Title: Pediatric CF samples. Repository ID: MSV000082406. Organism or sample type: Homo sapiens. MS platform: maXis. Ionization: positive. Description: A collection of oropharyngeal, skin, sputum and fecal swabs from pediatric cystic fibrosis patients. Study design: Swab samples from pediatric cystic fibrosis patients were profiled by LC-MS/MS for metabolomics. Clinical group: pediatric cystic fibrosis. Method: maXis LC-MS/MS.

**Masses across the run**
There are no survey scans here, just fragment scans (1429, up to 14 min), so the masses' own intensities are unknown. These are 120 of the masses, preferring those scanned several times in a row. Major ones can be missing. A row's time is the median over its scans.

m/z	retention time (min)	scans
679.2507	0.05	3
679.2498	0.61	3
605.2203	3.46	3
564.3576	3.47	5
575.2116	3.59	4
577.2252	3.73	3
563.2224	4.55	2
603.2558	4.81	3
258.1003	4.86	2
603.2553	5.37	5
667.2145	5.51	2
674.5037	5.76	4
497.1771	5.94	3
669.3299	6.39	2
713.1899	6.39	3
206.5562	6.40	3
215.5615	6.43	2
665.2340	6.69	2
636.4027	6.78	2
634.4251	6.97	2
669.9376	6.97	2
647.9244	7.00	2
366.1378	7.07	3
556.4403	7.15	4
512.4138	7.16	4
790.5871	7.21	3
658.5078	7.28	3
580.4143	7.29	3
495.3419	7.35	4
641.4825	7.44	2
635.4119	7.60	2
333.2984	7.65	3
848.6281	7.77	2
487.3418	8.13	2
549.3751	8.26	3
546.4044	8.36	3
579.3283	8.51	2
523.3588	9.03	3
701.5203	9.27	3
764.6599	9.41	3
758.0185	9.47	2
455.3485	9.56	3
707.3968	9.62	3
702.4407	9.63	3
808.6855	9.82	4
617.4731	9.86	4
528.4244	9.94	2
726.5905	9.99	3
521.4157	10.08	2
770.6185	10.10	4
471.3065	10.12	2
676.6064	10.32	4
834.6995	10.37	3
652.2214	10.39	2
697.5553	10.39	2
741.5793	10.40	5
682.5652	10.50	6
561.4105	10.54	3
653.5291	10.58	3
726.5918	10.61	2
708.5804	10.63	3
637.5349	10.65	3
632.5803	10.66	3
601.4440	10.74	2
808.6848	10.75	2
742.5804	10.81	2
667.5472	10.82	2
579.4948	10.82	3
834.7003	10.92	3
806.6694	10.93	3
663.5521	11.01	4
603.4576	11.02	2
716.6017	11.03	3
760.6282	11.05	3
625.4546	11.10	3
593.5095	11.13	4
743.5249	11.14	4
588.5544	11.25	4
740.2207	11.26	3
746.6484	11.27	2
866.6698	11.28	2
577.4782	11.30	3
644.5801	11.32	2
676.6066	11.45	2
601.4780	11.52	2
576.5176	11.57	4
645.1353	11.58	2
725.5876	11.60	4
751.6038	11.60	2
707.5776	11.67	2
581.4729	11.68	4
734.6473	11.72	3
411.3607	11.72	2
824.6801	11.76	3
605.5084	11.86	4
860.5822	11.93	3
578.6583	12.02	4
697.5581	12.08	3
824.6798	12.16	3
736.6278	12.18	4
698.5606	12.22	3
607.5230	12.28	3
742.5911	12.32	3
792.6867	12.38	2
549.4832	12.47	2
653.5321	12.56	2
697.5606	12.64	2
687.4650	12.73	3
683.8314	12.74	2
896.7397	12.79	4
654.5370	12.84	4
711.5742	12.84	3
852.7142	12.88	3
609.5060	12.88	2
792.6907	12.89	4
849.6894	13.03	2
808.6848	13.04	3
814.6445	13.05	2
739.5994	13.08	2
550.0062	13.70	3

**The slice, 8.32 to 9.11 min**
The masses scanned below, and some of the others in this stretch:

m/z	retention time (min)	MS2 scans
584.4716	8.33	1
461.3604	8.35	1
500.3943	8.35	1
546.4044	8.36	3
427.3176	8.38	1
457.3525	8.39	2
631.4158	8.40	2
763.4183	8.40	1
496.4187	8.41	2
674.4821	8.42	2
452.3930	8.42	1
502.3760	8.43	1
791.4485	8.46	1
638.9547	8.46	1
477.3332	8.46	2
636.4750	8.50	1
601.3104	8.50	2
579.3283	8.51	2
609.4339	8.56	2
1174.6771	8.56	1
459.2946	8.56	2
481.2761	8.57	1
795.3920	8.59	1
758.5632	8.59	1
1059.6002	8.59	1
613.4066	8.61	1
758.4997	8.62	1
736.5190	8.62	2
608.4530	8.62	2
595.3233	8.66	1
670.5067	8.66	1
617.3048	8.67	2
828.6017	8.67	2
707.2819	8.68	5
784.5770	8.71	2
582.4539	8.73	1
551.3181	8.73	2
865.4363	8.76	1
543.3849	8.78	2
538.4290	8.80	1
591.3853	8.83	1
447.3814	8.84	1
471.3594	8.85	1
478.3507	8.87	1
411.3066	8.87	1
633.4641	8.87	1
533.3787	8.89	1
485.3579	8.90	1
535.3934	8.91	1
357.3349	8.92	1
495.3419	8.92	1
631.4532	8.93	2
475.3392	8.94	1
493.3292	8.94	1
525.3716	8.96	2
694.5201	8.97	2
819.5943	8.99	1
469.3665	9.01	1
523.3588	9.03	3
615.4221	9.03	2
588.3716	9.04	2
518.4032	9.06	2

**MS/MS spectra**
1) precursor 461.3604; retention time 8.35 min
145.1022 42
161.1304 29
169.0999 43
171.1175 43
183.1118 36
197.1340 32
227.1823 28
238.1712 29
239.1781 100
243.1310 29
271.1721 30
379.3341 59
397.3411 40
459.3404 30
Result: Composition C29H49O4+; not identified further.

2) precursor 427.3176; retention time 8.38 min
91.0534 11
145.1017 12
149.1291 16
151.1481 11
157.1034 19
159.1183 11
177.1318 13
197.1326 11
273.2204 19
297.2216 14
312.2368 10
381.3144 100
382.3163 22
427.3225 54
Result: Small ions: 151.1481 C11H19+, 91.0534 C7H7+. Tentative formulas, best first: C28H43O3+, score 0.43. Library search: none.

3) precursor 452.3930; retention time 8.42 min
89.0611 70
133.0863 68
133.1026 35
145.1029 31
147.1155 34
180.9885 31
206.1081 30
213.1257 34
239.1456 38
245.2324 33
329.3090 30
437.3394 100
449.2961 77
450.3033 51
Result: Small ions: 133.0863 C6H13O3+. Possible markers: 133.0863 (polyethylene glycol unit). No formula scored well. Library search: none.

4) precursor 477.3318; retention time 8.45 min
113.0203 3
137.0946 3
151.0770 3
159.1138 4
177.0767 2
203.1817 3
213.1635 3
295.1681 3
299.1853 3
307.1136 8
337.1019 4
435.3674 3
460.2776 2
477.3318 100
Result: No formula scored well. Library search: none.

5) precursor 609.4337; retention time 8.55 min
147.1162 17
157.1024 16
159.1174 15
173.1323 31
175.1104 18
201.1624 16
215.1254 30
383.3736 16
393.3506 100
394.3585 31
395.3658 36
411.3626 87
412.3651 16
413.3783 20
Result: Composition C35H61O8+; not identified further. Class: Steroids and steroid derivatives.
Peak formulas, by exact mass:
  413.3783 C29H49O+
  411.3626 C29H47O+
  395.3658 C29H47+
  394.3585 C29H46+•
  201.1624 C15H21+
  175.1104 C12H15O+
  173.1323 C13H17+
  147.1162 C11H15+

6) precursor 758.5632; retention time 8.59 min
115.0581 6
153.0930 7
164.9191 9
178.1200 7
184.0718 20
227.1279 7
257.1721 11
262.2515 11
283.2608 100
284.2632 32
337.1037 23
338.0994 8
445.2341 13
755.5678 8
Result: Composition C42H81NO8P+; not identified further. This scan alone may not settle the call.

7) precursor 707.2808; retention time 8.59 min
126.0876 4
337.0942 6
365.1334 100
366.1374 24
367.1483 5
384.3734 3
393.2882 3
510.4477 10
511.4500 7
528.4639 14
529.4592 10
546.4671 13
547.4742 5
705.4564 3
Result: Ion formula probably C40H44NaO10+.
Peak formulas, by exact mass:
  367.1483 C29H19+
  365.1334 C20H22NaO5+

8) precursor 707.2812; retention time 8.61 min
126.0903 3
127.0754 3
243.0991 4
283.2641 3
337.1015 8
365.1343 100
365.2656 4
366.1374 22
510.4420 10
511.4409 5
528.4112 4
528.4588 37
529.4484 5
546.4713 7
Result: Ion formula probably C40H44NaO10+.
Peak formulas, by exact mass:
  365.1343 C20H22NaO5+
  243.0991 C13H16NaO3+

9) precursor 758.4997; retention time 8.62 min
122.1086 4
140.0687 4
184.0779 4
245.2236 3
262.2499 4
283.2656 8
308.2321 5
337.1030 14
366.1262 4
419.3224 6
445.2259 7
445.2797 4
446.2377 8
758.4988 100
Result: Likely formula C38H73NO12 ([M+Na]+, ion C38H73NNaO12+). Another ion of the same compound would help confirm this.
Peak formulas, by exact mass:
  758.4988 precursor
  446.2377 C21H36NO9+
  445.2797 C23H41O8+
  445.2259 C18H37O12+
  262.2499 C16H33NNa+
  140.0687 C5H11NNaO2+

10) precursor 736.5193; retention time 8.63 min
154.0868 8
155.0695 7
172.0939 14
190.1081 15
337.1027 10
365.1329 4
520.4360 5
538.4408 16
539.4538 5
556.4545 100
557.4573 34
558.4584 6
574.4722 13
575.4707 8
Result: Appears at about the same time as scan 9, and together they fit one molecule, C38H73NO12, as [M+Na]+ there and [M+H]+ here. So this ion is probably C38H74NO12+.
Structure candidates for C38H73NO12 [M+H]+, most likely first:
  CCCCCCCCCCCCCCCCCCCCCCC(O)C(=O)NC(COC1OC(CO)C(O)C(O)C1O)C(O)C(O)CCCC(=O)O (in silico) 0.13
  other 0.87
Peak formulas, by exact mass:
  556.4545 C32H62NO6+
  155.0695 C8H11O3+

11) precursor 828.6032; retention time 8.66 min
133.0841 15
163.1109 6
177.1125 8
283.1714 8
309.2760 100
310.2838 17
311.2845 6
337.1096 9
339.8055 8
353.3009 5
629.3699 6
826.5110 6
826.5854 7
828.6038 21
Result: Composition C42H86NO14+; not identified further. This scan alone may not settle the call.

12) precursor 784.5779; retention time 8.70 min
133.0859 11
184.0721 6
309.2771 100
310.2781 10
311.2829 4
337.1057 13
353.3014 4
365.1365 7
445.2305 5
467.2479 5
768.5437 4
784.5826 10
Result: Likely formula C40H78O13 ([M+NH4]+, ion C40H82NO13+). This scan alone may not settle the call.
Structure candidates for C40H78O13 [M+NH4]+, most likely first:
  CCCCCCCCC=CCCCCCCCC(=O)OCCOCCOCCOCCOCCOCCOCCOCCOCCOCCOCCO (in silico) 0.13
  other 0.87
Peak formulas, by exact mass:
  784.5826 precursor
  309.2771 C20H37O2+
  133.0859 C6H13O3+

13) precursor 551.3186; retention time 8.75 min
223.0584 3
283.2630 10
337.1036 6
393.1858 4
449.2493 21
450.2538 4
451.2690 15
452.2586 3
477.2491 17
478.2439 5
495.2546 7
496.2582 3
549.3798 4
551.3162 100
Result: Likely formula C28H48O9 ([M+Na]+, ion C28H48NaO9+). Another ion of the same compound would help confirm this.
Peak formulas, by exact mass:
  551.3162 precursor
  495.2546 C24H40NaO9+
  451.2690 C25H39O7+
  449.2493 C23H38NaO7+
  393.1858 C19H30NaO7+
  283.2630 C18H35O2+
  223.0584 C11H11O5+

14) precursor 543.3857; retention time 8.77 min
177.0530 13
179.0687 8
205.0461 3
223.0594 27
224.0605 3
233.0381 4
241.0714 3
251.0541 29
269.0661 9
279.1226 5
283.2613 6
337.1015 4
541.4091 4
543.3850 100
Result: Ion formula probably C28H56NaO8+. Another ion of the same compound would help confirm this.

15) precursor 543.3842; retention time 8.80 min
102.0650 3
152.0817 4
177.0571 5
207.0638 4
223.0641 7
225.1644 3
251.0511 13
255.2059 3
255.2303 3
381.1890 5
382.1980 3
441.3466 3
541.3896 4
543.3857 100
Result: Ion formula probably C28H56NaO8+. Another ion of the same compound would help confirm this.

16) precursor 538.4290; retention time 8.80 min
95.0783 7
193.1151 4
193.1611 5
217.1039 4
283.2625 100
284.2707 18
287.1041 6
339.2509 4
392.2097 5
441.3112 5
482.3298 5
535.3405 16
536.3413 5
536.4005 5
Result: [M+NH4]+ of C28H56O8; a weak lead is CCCCCCCCCCCCCCCC(=O)OCCOCCOCCOCCOCCOCCO or something close to it. Class: Fatty Acyls. This scan alone may not settle the call.
Peak formulas, by exact mass:
  283.2625 C18H35O2+

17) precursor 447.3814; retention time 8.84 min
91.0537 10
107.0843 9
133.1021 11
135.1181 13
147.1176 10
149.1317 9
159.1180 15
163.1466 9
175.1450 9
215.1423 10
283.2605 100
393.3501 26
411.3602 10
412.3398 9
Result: Ion formula probably C29H51O3+.

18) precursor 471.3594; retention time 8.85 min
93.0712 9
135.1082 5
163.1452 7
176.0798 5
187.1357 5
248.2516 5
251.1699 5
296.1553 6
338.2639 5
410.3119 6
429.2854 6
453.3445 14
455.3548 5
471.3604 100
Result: No formula scored well. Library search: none.

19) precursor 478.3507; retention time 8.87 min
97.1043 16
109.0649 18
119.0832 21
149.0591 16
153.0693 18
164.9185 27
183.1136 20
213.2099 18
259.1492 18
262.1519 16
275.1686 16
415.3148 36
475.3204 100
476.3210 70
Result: Ion formula probably C28H48NO5+. This scan alone may not settle the call.

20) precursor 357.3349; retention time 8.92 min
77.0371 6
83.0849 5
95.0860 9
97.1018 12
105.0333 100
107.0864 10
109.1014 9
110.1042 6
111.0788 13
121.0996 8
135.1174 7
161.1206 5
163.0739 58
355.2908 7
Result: Ion formula probably C22H45O3+.

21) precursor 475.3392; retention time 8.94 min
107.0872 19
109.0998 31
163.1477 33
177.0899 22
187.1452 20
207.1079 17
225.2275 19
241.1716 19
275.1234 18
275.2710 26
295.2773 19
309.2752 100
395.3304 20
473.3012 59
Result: Ion formula probably C29H47O5+. This scan alone may not settle the call. Much of the strong signal is not assigned to this ion.

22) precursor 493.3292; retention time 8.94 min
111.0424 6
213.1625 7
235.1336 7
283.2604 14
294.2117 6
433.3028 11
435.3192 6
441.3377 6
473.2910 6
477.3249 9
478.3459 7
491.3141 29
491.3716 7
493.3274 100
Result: No formula scored well. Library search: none.

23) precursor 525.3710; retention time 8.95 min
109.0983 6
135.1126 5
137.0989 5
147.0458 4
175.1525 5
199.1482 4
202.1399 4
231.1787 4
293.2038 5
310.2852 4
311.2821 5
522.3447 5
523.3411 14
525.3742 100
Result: Small ions: 135.1126 C5H15N2O2+. No formula scored well. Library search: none.

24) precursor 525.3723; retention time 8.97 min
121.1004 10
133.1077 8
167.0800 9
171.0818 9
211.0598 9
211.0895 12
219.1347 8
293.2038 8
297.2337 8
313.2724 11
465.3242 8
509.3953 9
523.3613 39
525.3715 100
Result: Ion formula probably C28H54NaO7+. Another ion of the same compound would help confirm this.

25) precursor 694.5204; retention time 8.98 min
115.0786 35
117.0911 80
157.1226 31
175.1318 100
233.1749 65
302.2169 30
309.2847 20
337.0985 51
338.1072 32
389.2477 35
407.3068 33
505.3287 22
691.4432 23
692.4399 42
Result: Small ions: 157.1226 C9H17O2+, 117.0911 C6H13O2+. No formula scored well. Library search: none.

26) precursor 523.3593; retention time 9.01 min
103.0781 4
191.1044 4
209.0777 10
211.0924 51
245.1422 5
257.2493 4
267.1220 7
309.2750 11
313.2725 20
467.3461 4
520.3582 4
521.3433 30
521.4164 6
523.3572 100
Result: Ion formula probably C28H52NaO7+.
Peak formulas, by exact mass:
  523.3572 precursor
  313.2725 C19H37O3+
  309.2750 C18H38NaO2+
  267.1220 C14H19O5+
  211.0924 C9H16NaO4+
  209.0777 C9H14NaO4+
  191.1044 C10H16NaO2+

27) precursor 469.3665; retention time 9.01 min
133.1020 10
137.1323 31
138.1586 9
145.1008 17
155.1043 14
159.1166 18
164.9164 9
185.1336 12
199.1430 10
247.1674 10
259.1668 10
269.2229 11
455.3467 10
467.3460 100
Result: Ion formula probably C31H49O3+.

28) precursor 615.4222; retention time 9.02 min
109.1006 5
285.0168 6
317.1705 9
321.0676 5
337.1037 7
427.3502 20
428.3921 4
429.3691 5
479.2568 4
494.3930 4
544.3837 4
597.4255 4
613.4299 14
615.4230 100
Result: Small ions: 109.1006 C8H13+. No formula scored well. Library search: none.

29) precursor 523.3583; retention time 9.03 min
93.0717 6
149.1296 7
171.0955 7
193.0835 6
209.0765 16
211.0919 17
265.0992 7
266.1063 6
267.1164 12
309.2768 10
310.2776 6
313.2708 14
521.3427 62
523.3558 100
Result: Composition C28H52NaO7+; not identified further. This scan alone may not settle the call.

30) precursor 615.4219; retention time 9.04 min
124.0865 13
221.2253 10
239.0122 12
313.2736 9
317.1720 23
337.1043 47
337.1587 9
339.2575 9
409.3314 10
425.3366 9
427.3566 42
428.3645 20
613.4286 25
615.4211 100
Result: Ion formula probably C35H60NaO7+.

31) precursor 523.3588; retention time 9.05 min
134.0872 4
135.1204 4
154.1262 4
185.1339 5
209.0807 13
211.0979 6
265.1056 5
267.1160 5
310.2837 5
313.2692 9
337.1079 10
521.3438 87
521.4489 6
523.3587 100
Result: Ion formula probably C30H51O7+. This scan alone may not settle the call.

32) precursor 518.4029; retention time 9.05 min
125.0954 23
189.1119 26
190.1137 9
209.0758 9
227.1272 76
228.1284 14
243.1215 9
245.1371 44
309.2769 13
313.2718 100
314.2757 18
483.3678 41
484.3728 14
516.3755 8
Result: Ion formula probably C28H56NO7+.
Peak formulas, by exact mass:
  483.3678 C28H51O6+
  313.2718 C19H37O3+
  309.2769 C20H37O2+
  245.1371 C12H21O5+
  243.1215 C12H19O5+
  227.1272 C12H19O4+
  189.1119 C9H17O4+
  125.0954 C8H13O+

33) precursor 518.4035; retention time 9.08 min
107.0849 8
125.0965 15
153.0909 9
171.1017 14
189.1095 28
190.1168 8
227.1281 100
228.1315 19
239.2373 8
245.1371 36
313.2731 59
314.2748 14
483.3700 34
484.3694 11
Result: Ion formula probably C28H56NO7+.
Peak formulas, by exact mass:
  313.2731 C19H37O3+
  245.1371 C12H21O5+
  239.2373 C16H31O+
  227.1281 C12H19O4+
  171.1017 C9H15O3+
  153.0909 C9H13O2+
  125.0965 C8H13O+
  107.0849 C8H11+

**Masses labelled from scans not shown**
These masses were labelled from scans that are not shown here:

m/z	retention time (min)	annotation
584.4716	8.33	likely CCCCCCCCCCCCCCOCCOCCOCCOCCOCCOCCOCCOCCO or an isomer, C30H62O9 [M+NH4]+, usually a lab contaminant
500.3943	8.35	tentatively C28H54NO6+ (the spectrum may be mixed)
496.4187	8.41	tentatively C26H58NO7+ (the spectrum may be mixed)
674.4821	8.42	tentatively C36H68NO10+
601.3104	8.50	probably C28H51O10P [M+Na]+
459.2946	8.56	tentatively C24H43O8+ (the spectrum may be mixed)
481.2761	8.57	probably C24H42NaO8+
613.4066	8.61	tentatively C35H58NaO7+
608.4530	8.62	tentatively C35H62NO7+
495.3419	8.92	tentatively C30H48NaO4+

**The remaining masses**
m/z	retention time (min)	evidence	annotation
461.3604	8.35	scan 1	probably C29H49O4+
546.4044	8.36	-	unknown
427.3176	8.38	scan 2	unknown
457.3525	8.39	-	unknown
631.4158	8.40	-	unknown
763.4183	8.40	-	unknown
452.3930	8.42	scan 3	unknown
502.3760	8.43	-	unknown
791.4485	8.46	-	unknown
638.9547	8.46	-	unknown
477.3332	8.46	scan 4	unknown
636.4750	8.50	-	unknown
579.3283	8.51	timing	probably [M+H]+ of the molecule that gives 601.3104 (C28H51O10P)
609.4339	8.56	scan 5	C35H61O8+
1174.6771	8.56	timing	probably [2M+NH4]+ of the molecule that gives 601.3104 (C28H51O10P)
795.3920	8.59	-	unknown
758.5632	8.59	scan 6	probably C42H81NO8P+
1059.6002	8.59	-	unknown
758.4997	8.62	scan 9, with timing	probably [M+Na]+ of the molecule that gives 736.5190 (C38H73NO12)
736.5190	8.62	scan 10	probably C38H73NO12 [M+H]+
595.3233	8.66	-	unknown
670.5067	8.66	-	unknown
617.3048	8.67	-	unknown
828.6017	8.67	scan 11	probably C42H86NO14+
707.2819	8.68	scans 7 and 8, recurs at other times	tentatively C40H44NaO10+ (perhaps background, or a peak's tail)
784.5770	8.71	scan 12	probably C40H78O13 [M+NH4]+
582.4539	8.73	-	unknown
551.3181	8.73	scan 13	probably C28H48O9 [M+Na]+
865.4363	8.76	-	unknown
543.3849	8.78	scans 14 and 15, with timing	probably [M+Na]+ of the molecule that gives 538.4290 (tentatively CCCCCCCCCCCCCCCC(=O)OCCOCCOCCOCCOCCOCCO or an isomer), usually a lab contaminant
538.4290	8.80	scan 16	tentatively CCCCCCCCCCCCCCCC(=O)OCCOCCOCCOCCOCCOCCO or an isomer, C28H56O8 [M+NH4]+, usually a lab contaminant
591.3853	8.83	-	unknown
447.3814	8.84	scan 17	tentatively C29H51O3+
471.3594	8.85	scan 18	unknown
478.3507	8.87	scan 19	tentatively C28H48NO5+
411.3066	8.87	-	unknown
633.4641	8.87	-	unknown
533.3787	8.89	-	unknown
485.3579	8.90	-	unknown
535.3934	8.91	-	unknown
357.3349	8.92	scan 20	tentatively C22H45O3+
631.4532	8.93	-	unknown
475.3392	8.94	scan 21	tentatively C29H47O5+ (the spectrum may be mixed)
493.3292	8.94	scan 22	unknown
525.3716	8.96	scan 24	tentatively C28H54NaO7+
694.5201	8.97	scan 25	unknown
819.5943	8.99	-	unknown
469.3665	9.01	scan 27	tentatively C31H49O3+
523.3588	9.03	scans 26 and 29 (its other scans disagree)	tentatively C28H52NaO7+
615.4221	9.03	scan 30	tentatively C35H60NaO7+
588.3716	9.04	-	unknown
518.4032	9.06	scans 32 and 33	tentatively C28H56NO7+

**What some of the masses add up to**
- At 8.50 min, 3 masses probably come from one molecule, C28H51O10P: 601.3104 [M+Na]+, 579.3283 [M+H]+ and 1174.6771 [2M+NH4]+.
- At 8.62 min, 2 masses probably come from one molecule, C38H73NO12: 736.5190 [M+H]+ and 758.4997 [M+Na]+.
- At 8.80 min, 2 masses probably come from one molecule, tentatively CCCCCCCCCCCCCCCC(=O)OCCOCCOCCOCCOCCOCCO or an isomer (C28H56O8), usually a lab contaminant: 538.4290 [M+NH4]+ and 543.3849 [M+Na]+.